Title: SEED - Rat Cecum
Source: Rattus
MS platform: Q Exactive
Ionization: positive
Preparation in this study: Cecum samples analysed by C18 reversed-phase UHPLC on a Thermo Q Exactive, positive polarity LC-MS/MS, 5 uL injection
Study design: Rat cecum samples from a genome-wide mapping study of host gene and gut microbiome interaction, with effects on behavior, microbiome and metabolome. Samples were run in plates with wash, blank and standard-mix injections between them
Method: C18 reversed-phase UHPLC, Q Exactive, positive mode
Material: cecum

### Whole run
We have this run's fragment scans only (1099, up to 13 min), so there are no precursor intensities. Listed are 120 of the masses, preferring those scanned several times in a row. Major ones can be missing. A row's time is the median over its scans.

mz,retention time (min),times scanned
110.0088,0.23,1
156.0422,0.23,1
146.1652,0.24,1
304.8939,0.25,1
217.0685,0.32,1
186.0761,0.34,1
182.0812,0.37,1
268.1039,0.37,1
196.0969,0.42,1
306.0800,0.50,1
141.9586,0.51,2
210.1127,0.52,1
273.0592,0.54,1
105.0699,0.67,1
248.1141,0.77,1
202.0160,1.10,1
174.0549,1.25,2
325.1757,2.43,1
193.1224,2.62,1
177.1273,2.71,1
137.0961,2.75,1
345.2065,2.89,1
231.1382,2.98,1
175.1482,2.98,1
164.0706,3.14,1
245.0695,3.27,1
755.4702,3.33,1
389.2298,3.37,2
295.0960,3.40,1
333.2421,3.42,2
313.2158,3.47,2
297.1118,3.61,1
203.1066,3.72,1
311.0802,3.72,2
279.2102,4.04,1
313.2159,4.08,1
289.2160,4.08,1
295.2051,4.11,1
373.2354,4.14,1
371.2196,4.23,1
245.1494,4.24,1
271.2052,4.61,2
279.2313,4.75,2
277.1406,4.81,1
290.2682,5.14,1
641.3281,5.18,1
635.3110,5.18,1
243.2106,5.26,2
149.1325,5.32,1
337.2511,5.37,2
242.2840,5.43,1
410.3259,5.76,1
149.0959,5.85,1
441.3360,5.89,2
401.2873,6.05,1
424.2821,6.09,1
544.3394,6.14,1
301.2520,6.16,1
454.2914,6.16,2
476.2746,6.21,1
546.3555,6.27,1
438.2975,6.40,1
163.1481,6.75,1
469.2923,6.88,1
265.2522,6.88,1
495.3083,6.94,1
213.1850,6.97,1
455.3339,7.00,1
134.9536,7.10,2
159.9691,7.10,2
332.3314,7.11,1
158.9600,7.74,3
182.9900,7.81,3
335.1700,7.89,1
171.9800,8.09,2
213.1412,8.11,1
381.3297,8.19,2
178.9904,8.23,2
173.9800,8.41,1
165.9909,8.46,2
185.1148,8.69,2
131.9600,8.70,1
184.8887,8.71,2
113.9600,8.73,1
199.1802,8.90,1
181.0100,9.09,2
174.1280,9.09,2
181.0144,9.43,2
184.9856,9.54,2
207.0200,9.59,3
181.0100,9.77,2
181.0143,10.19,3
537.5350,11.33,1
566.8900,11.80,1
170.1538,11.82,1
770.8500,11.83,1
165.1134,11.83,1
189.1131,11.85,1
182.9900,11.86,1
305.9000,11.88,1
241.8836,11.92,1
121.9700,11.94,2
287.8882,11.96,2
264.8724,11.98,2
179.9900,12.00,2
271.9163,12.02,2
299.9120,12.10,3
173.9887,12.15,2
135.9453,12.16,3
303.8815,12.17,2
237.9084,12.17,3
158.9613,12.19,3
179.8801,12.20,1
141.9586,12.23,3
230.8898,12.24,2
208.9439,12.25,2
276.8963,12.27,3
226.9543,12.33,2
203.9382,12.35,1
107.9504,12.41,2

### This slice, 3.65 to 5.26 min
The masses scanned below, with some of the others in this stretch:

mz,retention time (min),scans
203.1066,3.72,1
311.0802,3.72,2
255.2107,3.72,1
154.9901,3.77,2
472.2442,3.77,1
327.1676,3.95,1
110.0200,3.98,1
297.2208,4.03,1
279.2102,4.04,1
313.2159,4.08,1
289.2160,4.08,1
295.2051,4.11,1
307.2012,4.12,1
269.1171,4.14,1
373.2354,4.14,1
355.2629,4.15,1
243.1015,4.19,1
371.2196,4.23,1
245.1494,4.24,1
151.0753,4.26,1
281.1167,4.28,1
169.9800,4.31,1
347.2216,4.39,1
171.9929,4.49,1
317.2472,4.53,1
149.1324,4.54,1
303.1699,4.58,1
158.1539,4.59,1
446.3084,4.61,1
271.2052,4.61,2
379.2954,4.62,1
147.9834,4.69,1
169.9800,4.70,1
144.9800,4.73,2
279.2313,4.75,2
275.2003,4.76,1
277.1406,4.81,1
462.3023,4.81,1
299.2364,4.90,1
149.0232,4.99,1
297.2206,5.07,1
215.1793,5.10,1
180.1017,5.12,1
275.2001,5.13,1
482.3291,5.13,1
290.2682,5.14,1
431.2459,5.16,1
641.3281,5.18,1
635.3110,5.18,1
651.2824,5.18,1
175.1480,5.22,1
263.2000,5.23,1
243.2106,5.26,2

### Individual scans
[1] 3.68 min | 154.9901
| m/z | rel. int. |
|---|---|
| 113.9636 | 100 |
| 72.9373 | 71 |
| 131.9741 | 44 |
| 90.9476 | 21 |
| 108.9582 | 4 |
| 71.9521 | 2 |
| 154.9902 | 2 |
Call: Reads as inorganic or metal-containing ion.

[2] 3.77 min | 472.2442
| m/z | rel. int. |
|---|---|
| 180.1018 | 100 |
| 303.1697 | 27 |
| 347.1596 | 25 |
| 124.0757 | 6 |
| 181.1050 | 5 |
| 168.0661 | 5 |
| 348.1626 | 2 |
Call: Formula candidates: C25H34N3O6+, score 0.53. Top candidate: [M+H]+ of C25H33N3O6. Assuming C25H34N3O6+: peaks explained: 347.1596 C18H23N2O5+, 303.1697 C17H23N2O3+, 180.1018 C10H14NO2+, 168.0661 C8H10NO3+, 124.0757 C7H10NO+.

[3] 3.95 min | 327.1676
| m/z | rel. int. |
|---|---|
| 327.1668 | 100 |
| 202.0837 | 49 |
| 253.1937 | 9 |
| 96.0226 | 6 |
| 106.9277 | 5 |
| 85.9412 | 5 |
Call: C17H24N2NaO3+; most likely C17H24N2O3 as [M+Na]+. No structure assigned.
Peak formulas, by exact mass:
- m/z 202.0837 C10H13NNaO2+
- m/z 327.1668 C17H24N2NaO3+ (precursor)

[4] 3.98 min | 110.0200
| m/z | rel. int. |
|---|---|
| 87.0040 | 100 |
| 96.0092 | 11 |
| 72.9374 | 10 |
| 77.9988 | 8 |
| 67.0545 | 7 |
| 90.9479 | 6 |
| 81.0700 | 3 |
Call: Reads as inorganic or metal-containing ion. A better scan would help confirm this.

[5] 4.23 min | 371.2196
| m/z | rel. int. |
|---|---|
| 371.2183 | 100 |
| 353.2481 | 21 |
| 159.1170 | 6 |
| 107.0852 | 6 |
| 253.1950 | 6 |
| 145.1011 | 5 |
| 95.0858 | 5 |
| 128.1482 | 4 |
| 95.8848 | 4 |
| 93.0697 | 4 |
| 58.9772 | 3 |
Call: Best ion formula, uncertain: C21H32NaO4+. Another ion of the same compound would help confirm this.

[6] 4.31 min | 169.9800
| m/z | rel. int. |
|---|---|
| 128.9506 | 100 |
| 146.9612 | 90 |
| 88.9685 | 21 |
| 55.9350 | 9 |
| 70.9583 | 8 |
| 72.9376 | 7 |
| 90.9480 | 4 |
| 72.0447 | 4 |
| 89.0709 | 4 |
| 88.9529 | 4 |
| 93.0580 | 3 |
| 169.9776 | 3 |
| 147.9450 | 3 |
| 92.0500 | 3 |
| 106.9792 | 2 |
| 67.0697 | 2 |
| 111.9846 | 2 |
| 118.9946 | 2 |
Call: Reads as inorganic or metal-containing ion.

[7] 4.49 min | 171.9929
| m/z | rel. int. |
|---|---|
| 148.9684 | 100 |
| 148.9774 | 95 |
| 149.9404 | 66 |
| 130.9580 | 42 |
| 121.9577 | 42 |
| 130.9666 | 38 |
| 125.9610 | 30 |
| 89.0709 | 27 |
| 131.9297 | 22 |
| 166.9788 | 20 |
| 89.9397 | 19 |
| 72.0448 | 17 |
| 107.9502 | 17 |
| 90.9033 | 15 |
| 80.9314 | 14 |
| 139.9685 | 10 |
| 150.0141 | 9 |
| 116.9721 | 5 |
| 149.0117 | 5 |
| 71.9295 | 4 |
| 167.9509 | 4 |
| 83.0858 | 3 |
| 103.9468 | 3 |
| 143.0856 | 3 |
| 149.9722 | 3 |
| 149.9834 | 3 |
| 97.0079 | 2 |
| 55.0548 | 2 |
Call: Not annotated.

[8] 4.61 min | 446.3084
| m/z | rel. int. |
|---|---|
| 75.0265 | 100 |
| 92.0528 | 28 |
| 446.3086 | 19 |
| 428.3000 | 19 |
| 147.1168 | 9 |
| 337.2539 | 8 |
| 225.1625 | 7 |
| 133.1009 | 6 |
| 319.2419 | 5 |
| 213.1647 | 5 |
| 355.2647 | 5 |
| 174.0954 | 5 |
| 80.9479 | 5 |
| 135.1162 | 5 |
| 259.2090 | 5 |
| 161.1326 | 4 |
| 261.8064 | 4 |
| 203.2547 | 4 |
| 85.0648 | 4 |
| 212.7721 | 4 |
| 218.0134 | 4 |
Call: Best ion formula, uncertain: C27H44NO2S+.
Ranked candidates:
- CSCCNC(=O)CCC(C)C1CCC2C3C(O)C(O)C4CC(O)CCC4(C)C3CCC12C as [M+H-2H2O]+ (17%)
- CSCCNC(=O)CCC(C)C1CCC2C3C(O)CC4CC(=O)CCC4(C)C3CCC12C as [M+H-H2O]+ (in silico) (6%)
- something else (77%)
Peak formulas, by exact mass:
- m/z 75.0265 C3H7S+
- m/z 92.0528 C3H10NS+
- m/z 133.1009 C10H13+
- m/z 135.1162 C10H15+
- m/z 147.1168 C11H15+
- m/z 161.1326 C12H17+
- m/z 174.0954 C8H16NOS+
- m/z 213.1647 C16H21+
- m/z 259.2090 C15H31OS+
- m/z 319.2419 C24H31+
- m/z 446.3086 C27H44NO2S+ (precursor)

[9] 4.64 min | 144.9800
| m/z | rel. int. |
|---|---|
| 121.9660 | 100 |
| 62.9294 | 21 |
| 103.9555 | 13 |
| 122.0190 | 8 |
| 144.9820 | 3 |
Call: Reads as inorganic or metal-containing ion. A better scan would help confirm this.

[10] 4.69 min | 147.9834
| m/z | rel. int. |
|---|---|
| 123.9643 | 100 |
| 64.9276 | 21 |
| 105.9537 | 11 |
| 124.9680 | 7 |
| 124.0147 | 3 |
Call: Reads as inorganic or metal-containing ion.

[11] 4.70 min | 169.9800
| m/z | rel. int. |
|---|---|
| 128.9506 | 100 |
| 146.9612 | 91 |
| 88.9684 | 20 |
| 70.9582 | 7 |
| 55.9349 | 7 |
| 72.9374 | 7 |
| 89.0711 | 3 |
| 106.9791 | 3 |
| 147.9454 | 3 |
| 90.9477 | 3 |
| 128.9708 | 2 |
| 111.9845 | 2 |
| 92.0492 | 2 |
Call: Reads as inorganic or metal-containing ion.

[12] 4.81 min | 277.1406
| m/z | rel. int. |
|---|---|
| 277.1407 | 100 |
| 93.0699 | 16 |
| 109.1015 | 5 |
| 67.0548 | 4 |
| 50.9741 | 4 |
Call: C14H22NaO4+; most likely C14H22O4 as [M+Na]+. No structure assigned. A better scan would help confirm this.
Peak formulas, by exact mass:
- m/z 67.0548 C5H7+
- m/z 93.0699 C7H9+
- m/z 109.1015 C8H13+
- m/z 277.1407 C14H22NaO4+ (precursor)

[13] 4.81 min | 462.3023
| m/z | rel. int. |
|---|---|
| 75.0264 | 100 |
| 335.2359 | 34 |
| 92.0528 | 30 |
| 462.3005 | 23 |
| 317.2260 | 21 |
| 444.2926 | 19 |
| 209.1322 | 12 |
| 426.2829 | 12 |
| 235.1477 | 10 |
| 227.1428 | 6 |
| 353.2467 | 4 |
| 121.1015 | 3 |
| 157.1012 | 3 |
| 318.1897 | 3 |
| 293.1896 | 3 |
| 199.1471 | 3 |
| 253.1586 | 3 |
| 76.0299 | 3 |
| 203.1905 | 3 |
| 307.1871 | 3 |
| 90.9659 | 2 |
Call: [M+H-H2O]+ of C27H45NO4S; best candidate, uncertain: CSCCNC(=O)CCC(C)C1CCC2C3C(=O)CC4CC(O)CCC4(C)C3CC(O)C12C.
Ranked candidates for C27H45NO4S [M+H-H2O]+:
- CSCCNC(=O)CCC(C)C1CCC2C3C(=O)CC4CC(O)CCC4(C)C3CC(O)C12C (58%)
- something else (42%)
Peak formulas, by exact mass:
- m/z 75.0264 C3H7S+
- m/z 92.0528 C3H10NS+
- m/z 209.1322 C16H17+
- m/z 227.1428 C16H19O+
- m/z 235.1477 C18H19+
- m/z 317.2260 C24H29+
- m/z 335.2359 C24H31O+
- m/z 426.2829 C27H40NOS+ (loss of 2 H2O)
- m/z 444.2926 C27H42NO2S+ (loss of H2O)
- m/z 462.3005 C27H44NO3S+ (precursor)

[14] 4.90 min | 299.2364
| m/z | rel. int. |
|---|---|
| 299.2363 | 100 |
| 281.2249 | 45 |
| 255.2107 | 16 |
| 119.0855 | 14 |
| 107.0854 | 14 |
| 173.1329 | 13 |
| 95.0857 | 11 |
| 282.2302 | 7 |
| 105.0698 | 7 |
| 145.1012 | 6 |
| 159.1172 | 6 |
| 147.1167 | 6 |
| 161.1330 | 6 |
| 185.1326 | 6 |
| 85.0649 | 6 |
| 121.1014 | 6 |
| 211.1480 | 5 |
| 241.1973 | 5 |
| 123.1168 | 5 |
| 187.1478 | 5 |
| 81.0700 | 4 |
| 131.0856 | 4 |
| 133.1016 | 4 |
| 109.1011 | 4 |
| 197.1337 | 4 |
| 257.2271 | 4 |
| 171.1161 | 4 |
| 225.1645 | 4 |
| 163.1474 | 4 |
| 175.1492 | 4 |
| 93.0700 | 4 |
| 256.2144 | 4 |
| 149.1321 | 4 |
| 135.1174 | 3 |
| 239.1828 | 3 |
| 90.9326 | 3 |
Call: [M+H-H2O]+ of C21H32O2; best candidate, uncertain: pregnenolone, CC(=O)C1CCC2C3CC=C4CC(O)CCC4(C)C3CCC12C. Likely class: Steroids and steroid derivatives.
Ranked candidates:
- pregnenolone, CC(=O)C1CCC2C3CC=C4CC(O)CCC4(C)C3CCC12C as [M+H-H2O]+ (67%)
- CC(=O)C1CCC2C3C=CC4=CCCCC4(C)C3CCC12C as [M+H]+ (16%)
- something else (17%)
Peak formulas, by exact mass:
- m/z 81.0700 C6H9+
- m/z 85.0649 C5H9O+
- m/z 93.0700 C7H9+
- m/z 95.0857 C7H11+
- m/z 105.0698 C8H9+
- m/z 107.0854 C8H11+
- m/z 109.1011 C8H13+
- m/z 119.0855 C9H11+
- m/z 121.1014 C9H13+
- m/z 123.1168 C9H15+
- m/z 131.0856 C10H11+
- m/z 133.1016 C10H13+
- m/z 135.1174 C10H15+
- m/z 145.1012 C11H13+
- m/z 147.1167 C11H15+
- m/z 149.1321 C11H17+
- m/z 159.1172 C12H15+
- m/z 161.1330 C12H17+
- m/z 163.1474 C12H19+
- m/z 171.1161 C13H15+
- m/z 173.1329 C13H17+
- m/z 185.1326 C14H17+
- m/z 187.1478 C14H19+
- m/z 211.1480 C16H19+ (loss of C5H12O)
- m/z 225.1645 C17H21+ (loss of C4H10O)
- m/z 255.2107 C19H27+ (loss of C2H4O)
- m/z 257.2271 C19H29+ (loss of C2H2O)
- m/z 299.2363 C21H31O+ (precursor)

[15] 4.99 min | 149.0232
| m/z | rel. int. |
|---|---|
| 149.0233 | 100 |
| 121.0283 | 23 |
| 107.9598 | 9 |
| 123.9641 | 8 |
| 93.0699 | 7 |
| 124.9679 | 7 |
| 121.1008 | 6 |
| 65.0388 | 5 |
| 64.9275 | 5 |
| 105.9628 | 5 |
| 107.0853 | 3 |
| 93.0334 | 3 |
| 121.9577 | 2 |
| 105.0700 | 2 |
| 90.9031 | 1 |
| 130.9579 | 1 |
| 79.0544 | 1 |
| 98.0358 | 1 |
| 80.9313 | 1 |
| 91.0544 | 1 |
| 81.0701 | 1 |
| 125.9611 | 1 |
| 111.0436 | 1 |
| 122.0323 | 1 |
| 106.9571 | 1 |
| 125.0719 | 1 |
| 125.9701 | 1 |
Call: Ion formula C8H5O3+; adduct and structure open.

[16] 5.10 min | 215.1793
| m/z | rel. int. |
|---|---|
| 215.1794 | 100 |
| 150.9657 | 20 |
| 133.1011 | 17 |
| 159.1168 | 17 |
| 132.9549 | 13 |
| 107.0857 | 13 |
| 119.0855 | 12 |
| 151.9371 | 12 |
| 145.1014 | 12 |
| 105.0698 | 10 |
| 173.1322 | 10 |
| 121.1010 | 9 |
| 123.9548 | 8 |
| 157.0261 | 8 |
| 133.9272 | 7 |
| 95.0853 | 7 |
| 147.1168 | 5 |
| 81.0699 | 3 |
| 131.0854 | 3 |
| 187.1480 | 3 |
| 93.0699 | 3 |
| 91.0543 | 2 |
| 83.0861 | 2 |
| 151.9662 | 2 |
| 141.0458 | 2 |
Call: Best ion formula, uncertain: C16H23+.
Peak formulas, by exact mass:
- m/z 81.0699 C6H9+
- m/z 83.0861 C6H11+
- m/z 91.0543 C7H7+
- m/z 93.0699 C7H9+
- m/z 95.0853 C7H11+
- m/z 105.0698 C8H9+
- m/z 107.0857 C8H11+
- m/z 119.0855 C9H11+ (loss of C7H12)
- m/z 121.1010 C9H13+ (loss of C7H10)
- m/z 131.0854 C10H11+ (loss of C6H12)
- m/z 133.1011 C10H13+ (loss of C6H10)
- m/z 145.1014 C11H13+ (loss of C5H10)
- m/z 147.1168 C11H15+ (loss of C5H8)
- m/z 159.1168 C12H15+ (loss of C4H8)
- m/z 173.1322 C13H17+ (loss of C3H6)
- m/z 187.1480 C14H19+ (loss of C2H4)
- m/z 215.1794 C16H23+ (precursor)

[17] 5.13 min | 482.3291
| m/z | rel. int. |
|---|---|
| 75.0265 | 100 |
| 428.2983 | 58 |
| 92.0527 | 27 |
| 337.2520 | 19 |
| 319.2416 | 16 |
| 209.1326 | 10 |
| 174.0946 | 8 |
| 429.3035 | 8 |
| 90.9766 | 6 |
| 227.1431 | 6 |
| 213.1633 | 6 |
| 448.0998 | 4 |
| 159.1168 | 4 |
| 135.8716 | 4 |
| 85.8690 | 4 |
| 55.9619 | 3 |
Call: [M+H]+ of C27H47NO4S; best candidate, uncertain: CSCCNC(=O)CCC(C)C1CCC2C3C(O)CC4CC(O)CCC4(C)C3CC(O)C12C.
Ranked candidates for C27H47NO4S [M+H]+:
- CSCCNC(=O)CCC(C)C1CCC2C3C(O)CC4CC(O)CCC4(C)C3CC(O)C12C (53%)
- CSCCNC(=O)CCC(C)C1CCC2C3C(O)C(O)C4CC(O)CCC4(C)C3CCC12C (23%)
- something else (24%)
Peak formulas, by exact mass:
- m/z 75.0265 C3H7S+
- m/z 92.0527 C3H10NS+
- m/z 159.1168 C12H15+
- m/z 174.0946 C8H16NOS+
- m/z 209.1326 C16H17+
- m/z 213.1633 C16H21+
- m/z 227.1431 C16H19O+
- m/z 319.2416 C24H31+
- m/z 337.2520 C24H33O+
- m/z 428.2983 C27H42NOS+ (loss of 3 H2O)

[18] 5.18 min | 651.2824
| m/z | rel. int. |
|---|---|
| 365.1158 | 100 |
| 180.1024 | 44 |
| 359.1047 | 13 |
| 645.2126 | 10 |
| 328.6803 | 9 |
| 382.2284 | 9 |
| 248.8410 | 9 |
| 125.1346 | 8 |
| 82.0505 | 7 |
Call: Formula candidates: C40H40N2NaO5+, score 0.47.

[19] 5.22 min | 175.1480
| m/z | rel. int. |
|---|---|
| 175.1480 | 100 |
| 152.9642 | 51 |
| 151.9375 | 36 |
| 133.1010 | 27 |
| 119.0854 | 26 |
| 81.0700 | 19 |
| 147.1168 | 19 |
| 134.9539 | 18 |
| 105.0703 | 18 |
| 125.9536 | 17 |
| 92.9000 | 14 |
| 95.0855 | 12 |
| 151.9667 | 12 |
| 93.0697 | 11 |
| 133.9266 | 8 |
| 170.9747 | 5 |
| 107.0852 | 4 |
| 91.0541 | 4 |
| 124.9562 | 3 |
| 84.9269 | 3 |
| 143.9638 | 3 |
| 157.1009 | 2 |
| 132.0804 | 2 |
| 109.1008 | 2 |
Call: Best ion formula, uncertain: C13H19+.

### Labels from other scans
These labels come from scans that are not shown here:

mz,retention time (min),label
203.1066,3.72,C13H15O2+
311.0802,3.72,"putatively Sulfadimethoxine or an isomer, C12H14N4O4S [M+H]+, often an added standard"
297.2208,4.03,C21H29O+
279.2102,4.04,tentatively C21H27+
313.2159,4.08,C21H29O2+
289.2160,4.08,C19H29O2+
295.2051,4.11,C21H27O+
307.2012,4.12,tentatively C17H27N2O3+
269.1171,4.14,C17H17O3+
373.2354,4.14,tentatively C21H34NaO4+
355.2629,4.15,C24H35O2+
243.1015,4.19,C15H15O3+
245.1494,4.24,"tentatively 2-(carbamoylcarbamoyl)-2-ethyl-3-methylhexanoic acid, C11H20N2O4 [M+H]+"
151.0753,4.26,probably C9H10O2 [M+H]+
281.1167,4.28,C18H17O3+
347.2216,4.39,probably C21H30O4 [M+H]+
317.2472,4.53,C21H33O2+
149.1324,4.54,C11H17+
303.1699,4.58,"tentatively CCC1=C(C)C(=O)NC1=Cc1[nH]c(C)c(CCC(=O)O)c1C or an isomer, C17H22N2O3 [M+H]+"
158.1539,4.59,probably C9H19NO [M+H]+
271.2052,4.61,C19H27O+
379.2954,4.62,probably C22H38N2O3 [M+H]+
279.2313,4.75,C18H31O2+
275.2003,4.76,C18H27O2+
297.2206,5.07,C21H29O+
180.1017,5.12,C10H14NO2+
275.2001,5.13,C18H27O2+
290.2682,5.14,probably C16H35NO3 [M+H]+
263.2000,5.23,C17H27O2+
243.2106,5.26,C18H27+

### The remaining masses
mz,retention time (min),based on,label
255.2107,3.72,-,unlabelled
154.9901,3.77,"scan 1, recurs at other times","probably an inorganic or metal-containing ion (perhaps background, or a peak's tail)"
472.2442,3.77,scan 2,unlabelled
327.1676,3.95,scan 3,probably C17H24N2O3 [M+Na]+
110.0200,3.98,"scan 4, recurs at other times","probably an inorganic or metal-containing ion (perhaps background, or a peak's tail)"
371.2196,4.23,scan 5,tentatively C21H32NaO4+
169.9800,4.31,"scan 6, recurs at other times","probably an inorganic or metal-containing ion (perhaps background, or a peak's tail)"
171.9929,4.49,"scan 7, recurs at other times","unlabelled (perhaps background, or a peak's tail)"
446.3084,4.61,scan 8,tentatively C27H44NO2S+
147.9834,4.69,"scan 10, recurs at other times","probably an inorganic or metal-containing ion (perhaps background, or a peak's tail)"
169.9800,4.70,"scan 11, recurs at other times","probably an inorganic or metal-containing ion (perhaps background, or a peak's tail)"
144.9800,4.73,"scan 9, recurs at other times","probably an inorganic or metal-containing ion (perhaps background, or a peak's tail)"
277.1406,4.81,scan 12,probably C14H22O4 [M+Na]+
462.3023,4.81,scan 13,"tentatively CSCCNC(=O)CCC(C)C1CCC2C3C(=O)CC4CC(O)CCC4(C)C3CC(O)C12C, C27H45NO4S [M+H-H2O]+"
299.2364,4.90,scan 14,"tentatively pregnenolone, C21H32O2 [M+H-H2O]+"
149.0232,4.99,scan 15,probably C8H5O3+
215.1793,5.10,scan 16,tentatively C16H23+
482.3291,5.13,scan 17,"tentatively CSCCNC(=O)CCC(C)C1CCC2C3C(O)CC4CC(O)CCC4(C)C3CC(O)C12C, C27H47NO4S [M+H]+"
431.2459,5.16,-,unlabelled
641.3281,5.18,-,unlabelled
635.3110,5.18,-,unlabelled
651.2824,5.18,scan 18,unlabelled
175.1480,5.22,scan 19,tentatively C13H19+